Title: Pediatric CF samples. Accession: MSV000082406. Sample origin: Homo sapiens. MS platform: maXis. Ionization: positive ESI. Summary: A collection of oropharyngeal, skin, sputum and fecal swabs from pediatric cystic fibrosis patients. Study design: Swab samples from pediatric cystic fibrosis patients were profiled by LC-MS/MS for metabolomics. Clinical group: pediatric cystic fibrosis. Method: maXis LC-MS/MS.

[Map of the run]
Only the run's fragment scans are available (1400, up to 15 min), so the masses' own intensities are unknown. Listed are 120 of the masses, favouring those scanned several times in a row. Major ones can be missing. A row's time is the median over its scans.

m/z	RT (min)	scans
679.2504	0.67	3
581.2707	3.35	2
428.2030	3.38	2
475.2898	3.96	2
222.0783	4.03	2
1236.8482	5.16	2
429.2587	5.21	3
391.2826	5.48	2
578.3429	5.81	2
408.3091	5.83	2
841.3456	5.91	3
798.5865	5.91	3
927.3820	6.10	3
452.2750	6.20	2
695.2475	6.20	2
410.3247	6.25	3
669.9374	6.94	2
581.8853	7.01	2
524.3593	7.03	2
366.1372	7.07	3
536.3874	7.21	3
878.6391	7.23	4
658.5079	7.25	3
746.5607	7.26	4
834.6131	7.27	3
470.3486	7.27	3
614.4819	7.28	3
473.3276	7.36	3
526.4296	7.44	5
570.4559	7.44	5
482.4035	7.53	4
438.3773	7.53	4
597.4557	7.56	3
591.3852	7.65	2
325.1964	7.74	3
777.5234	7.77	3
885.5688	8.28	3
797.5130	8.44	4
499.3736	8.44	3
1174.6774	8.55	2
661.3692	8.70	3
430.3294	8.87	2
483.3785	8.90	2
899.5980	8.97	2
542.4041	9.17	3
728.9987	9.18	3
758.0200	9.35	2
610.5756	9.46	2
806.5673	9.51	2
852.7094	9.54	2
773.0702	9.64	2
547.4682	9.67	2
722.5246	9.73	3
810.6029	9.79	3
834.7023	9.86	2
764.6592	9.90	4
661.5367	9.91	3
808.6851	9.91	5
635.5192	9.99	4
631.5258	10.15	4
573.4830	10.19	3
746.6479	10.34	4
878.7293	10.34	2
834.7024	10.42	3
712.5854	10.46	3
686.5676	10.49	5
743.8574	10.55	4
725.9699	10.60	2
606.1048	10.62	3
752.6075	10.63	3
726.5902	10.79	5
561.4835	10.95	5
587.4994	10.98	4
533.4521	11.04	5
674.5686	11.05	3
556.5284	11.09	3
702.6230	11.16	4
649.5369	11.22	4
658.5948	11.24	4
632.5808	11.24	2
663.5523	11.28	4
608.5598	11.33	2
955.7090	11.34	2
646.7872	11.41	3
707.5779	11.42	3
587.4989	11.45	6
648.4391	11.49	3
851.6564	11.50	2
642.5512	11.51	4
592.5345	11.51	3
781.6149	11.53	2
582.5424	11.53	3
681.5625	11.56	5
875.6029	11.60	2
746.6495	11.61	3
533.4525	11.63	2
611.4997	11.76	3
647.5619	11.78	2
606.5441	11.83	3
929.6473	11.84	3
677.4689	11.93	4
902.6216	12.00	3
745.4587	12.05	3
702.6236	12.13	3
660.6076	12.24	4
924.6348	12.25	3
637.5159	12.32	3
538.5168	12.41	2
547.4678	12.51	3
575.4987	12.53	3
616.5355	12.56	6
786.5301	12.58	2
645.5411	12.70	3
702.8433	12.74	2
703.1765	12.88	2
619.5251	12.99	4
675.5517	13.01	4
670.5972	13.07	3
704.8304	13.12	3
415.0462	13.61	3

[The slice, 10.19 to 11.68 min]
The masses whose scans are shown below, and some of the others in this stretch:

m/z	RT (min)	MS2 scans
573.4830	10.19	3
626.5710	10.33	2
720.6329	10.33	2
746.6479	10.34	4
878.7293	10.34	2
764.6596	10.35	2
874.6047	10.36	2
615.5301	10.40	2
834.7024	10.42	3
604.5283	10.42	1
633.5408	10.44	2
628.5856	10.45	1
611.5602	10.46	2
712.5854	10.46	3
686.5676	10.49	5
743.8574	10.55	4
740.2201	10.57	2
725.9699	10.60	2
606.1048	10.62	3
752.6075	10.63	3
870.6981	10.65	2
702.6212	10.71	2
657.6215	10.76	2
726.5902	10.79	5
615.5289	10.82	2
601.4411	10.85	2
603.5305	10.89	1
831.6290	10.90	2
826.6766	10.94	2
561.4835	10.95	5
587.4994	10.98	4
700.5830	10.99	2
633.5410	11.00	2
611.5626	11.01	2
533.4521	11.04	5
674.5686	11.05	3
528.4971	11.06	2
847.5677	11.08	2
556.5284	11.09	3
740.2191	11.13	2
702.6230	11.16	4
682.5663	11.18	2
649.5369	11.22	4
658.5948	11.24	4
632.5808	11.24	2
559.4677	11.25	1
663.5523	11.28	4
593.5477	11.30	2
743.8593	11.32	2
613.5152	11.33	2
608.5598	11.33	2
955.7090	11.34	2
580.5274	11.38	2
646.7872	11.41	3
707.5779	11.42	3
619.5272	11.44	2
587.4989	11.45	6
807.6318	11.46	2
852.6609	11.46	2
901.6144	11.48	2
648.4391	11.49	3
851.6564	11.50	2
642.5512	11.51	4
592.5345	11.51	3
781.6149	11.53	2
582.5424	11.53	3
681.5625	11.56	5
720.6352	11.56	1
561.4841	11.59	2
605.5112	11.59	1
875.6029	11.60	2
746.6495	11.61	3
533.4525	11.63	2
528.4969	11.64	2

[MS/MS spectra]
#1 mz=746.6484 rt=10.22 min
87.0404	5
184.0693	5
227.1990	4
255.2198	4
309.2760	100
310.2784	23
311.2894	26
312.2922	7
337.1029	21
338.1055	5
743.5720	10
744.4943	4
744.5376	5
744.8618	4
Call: Tentative composition C43H88NO8+. This ion alone may not settle the call.

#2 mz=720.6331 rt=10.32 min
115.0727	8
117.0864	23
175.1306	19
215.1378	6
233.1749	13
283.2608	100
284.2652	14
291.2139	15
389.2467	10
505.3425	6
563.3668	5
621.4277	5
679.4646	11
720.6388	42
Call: Tentative composition C41H86NO8+. This scan alone may not settle the call.

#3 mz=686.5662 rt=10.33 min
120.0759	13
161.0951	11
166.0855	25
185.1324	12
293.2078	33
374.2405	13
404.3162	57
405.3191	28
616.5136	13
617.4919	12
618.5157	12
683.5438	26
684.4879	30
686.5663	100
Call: Tentative composition C43H76NO5+. This scan alone may not settle the call.

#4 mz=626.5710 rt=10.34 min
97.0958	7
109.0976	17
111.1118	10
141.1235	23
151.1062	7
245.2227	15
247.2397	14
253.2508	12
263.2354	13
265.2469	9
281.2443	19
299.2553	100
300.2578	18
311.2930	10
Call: Ion formula C38H76NO5+; adduct and structure open.

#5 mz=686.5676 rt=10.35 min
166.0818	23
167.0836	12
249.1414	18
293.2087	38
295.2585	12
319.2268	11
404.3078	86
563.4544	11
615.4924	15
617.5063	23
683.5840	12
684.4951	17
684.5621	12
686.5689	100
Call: Tentative composition C43H76NO5+. This scan alone may not settle the call.

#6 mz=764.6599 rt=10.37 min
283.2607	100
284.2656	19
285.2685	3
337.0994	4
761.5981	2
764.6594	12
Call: Tentative composition C43H90NO9+. This scan alone may not settle the call.

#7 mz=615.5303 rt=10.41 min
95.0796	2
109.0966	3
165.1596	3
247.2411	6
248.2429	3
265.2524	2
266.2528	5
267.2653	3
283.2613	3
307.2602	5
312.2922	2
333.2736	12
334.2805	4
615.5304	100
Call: Unknown.

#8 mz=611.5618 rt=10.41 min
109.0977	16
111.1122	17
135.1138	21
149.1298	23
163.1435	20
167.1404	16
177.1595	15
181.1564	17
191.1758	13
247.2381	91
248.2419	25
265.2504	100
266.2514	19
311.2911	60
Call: By mass alone: 163.1435 C7H19N2O2+.

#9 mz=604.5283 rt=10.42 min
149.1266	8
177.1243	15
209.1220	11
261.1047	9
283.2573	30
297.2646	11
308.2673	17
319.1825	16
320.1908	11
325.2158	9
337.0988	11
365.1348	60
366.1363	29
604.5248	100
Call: Tentative composition C38H70NO4+. Much of the strong signal is not assigned to this ion.

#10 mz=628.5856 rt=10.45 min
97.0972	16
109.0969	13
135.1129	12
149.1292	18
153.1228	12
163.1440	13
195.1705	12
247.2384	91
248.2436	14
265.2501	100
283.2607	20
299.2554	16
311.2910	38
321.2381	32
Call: Unknown.

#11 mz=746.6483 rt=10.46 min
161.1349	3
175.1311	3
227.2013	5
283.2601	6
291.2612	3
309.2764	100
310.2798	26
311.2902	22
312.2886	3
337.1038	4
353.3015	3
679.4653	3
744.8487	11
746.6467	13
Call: Tentative composition C43H88NO8+. This ion alone may not settle the call.
Annotated peaks:
309.2764 = C20H37O2+
746.6467 = precursor

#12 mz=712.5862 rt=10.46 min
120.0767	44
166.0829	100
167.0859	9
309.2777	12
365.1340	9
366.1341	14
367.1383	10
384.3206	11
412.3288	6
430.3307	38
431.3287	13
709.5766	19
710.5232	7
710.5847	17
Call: Tentative composition C45H78NO5+.
Annotated peaks:
309.2777 = C20H37O2+
430.3307 = C27H44NO3+

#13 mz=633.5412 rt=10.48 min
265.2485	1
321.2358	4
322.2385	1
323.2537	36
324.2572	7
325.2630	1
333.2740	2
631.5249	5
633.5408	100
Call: Tentative composition C38H74NaO5+. This ion alone may not settle the call.
Annotated peaks:
323.2537 = C18H36NaO3+
333.2740 = C20H38NaO2+
633.5408 = precursor

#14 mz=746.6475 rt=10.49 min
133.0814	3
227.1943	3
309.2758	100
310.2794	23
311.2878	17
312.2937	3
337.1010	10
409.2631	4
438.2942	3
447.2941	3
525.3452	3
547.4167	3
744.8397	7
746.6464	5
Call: Tentative composition C43H88NO8+. This ion alone may not settle the call.

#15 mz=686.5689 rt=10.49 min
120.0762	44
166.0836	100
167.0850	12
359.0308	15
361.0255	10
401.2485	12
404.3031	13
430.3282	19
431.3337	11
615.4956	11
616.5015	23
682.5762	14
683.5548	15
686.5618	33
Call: Tentative composition C43H76NO5+.

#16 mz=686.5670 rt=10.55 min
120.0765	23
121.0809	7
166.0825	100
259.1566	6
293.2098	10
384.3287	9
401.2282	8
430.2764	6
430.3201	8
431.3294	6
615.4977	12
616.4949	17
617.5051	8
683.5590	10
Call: Likely formula C43H72O5 ([M+NH4]+, ion C43H76NO5+). This scan alone may not settle the call.
Possible structures for C43H75NO5 [M+H]+ (probability):
CCCCCCCCCCCCCCCC(=O)OC(CCCCCCCCCCCCCCC)CC(=O)NC(Cc1ccccc1)C(=O)O (0.15)
not listed (0.85)
Annotated peaks:
293.2098 = C18H29O3+
615.4977 = C39H67O5+ loss of C4H9N
616.4949 = C38H66NO5+ loss of C5H10

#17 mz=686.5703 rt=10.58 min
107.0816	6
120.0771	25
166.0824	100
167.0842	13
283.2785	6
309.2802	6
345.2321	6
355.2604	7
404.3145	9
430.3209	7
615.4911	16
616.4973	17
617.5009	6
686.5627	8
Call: Tentative composition C43H76NO5+.
Possible structures for C43H75NO5 [M+H]+ (probability):
CCCCCCCCCCCCCCCC(=O)OC(CCCCCCCCCCCCCCC)CC(=O)NC(Cc1ccccc1)C(=O)O (0.20)
not listed (0.80)
Annotated peaks:
355.2604 = C24H35O2+
404.3145 = C25H42NO3+
686.5627 = precursor

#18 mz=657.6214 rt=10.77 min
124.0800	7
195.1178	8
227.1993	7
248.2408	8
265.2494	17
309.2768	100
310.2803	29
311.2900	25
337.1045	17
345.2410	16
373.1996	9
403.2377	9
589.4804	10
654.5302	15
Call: Not annotated.

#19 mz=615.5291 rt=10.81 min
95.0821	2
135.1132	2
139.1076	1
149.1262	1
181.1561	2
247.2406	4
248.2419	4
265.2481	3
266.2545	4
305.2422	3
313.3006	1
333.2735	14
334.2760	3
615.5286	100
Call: Tentative composition C38H72NaO4+.

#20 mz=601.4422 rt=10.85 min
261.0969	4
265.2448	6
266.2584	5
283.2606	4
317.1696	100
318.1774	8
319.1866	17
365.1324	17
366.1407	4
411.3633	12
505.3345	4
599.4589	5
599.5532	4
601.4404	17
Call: Tentative composition C37H61O6+. This scan alone may not settle the call. Much of the strong signal is not assigned to this ion.

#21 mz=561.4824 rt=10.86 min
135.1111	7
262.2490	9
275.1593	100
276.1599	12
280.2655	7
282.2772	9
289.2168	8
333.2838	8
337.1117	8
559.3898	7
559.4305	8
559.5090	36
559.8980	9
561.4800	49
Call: Tentative composition C34H66NaO4+. This scan alone may not settle the call.

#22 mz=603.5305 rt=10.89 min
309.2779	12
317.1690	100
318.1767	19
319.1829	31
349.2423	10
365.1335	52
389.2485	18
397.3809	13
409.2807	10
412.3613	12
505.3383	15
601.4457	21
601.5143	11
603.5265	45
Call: Not annotated.

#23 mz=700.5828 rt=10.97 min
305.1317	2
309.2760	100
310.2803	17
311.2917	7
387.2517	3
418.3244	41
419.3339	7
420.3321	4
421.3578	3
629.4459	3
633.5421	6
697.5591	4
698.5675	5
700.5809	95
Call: Tentative composition C42H79NNaO5+.
Possible structures for C42H79NO5 [M+Na]+ (probability):
CCCCCCCCC=CCCCCCCCC(=O)OCCN(CCO)CCOC(=O)CCCCCCCC=CCCCCCCCC (0.39)
CCCCCCCCC=CCCCCCCCC(=O)OC(C)N(CCO)C(C)OC(=O)CCCCCCCC=CCCCCCCCC (0.06)
not listed (0.55)
Annotated peaks:
309.2760 = C18H38NaO2+
700.5809 = precursor

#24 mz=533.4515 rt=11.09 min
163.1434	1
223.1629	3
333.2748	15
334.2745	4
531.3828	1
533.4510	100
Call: Likely formula C32H62O4 ([M+Na]+, ion C32H62NaO4+). Likely class: Fatty Acyls. This ion alone may not settle the call.
Annotated peaks:
333.2748 = C20H38NaO2+
533.4510 = precursor

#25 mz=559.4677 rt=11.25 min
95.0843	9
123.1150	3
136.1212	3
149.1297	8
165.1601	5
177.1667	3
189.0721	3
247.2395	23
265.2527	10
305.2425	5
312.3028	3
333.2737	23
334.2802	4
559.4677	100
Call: Likely formula C34H64O4 ([M+Na]+, ion C34H64NaO4+). Likely class: Fatty Acyls. This ion alone may not settle the call.
Annotated peaks:
95.0843 = C7H11+
265.2527 = C18H33O+
333.2737 = C20H38NaO2+
559.4677 = precursor

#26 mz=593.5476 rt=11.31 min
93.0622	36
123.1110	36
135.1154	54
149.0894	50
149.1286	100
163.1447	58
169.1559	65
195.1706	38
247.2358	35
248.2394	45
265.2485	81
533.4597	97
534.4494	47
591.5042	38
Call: Tentative composition C38H73O4+. Much of the strong signal is not assigned to this ion.

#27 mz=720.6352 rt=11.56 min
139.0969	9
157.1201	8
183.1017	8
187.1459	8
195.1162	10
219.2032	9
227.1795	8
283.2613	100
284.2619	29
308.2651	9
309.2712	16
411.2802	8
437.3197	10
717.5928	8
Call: Tentatively CCCCCCCCCCCCCCCC(=O)OCCOCCOCCOCCOCCOCCOCCCCCCCCCCCCC or a related isomer (C41H82O8, [M+NH4]+). This scan alone may not settle the call.
Annotated peaks:
183.1017 = C10H15O3+
195.1162 = C15H15+
227.1795 = C17H23+
283.2613 = C18H35O2+

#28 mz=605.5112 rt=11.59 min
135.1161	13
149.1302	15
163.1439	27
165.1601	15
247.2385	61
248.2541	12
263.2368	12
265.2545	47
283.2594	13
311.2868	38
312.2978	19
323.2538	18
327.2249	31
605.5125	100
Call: Ion formula C38H69O5+; adduct and structure open. Much of the strong signal is not assigned to this ion.

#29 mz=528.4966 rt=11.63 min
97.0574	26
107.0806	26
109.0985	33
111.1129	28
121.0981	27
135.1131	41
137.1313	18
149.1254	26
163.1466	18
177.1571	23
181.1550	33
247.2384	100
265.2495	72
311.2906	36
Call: Likely formula C32H62O4 ([M+NH4]+, ion C32H66NO4+). Much of the strong signal is not assigned to this ion.

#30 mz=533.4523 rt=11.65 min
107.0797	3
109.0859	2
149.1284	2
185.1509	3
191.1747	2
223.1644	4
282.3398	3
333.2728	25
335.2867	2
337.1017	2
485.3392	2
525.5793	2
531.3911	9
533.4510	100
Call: Elutes with scan 29, and the two masses fit one molecule, C32H62O4, as [M+NH4]+ there and [M+Na]+ here. The ion is then C32H62NaO4+.

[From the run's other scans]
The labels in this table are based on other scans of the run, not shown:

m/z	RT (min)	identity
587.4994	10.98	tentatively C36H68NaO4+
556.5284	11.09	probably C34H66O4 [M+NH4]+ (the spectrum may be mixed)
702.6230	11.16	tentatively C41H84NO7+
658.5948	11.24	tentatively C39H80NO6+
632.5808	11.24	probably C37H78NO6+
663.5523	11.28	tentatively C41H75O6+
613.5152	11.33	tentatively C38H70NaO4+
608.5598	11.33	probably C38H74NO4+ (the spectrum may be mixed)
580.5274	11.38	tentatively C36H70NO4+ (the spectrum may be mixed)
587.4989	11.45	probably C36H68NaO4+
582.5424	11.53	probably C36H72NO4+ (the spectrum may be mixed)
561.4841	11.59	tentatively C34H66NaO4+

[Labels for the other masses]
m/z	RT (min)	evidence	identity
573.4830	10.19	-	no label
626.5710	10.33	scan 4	probably C38H76NO5+
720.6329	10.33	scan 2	tentatively C41H86NO8+
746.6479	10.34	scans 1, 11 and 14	tentatively C43H88NO8+
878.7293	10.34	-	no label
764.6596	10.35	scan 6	tentatively C43H90NO9+
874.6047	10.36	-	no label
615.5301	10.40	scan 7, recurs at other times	no label (perhaps background, or a peak's tail)
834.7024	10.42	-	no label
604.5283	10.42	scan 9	tentatively C38H70NO4+ (the spectrum may be mixed)
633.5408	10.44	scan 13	tentatively C38H74NaO5+
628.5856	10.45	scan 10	no label
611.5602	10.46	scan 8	no label
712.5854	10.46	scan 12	tentatively C45H78NO5+
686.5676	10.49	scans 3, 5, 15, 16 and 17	probably C43H72O5 [M+NH4]+
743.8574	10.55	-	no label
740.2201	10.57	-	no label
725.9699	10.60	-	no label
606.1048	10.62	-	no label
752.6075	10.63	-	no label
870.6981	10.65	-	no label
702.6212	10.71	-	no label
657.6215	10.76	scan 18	no label
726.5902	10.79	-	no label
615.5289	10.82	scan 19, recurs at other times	tentatively C38H72NaO4+ (perhaps background, or a peak's tail)
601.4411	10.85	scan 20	tentatively C37H61O6+ (the spectrum may be mixed)
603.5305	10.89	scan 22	no label
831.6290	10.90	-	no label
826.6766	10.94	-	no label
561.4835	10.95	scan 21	tentatively C34H66NaO4+
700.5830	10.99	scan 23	tentatively C42H79NNaO5+
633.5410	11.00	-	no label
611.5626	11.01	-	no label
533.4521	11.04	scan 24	probably C32H62O4 [M+Na]+
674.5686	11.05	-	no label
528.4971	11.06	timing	probably [M+NH4]+ of the molecule that gives 533.4521 (C32H62O4)
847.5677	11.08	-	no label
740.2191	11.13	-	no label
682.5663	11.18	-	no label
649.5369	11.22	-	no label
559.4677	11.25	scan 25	probably C34H64O4 [M+Na]+
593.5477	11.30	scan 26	tentatively C38H73O4+ (the spectrum may be mixed)
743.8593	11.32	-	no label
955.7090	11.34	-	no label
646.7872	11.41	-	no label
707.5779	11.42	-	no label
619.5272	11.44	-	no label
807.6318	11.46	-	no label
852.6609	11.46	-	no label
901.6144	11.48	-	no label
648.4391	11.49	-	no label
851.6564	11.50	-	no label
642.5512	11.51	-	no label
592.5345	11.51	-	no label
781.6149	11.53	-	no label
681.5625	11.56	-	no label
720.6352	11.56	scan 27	tentatively CCCCCCCCCCCCCCCC(=O)OCCOCCOCCOCCOCCOCCOCCCCCCCCCCCCC or an isomer, C41H82O8 [M+NH4]+, usually a lab contaminant
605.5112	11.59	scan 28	probably C38H69O5+ (the spectrum may be mixed)
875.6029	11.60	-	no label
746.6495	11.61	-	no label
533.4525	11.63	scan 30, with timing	probably [M+Na]+ of the molecule that gives 528.4969 (C32H62O4)
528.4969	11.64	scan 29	probably C32H62O4 [M+NH4]+ (the spectrum may be mixed)

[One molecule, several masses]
- At 11.04 min, 2 masses probably come from one molecule, C32H62O4: 533.4521 [M+Na]+ and 528.4971 [M+NH4]+.
- At 11.64 min, 2 masses probably come from one molecule, C32H62O4: 528.4969 [M+NH4]+ and 533.4525 [M+Na]+.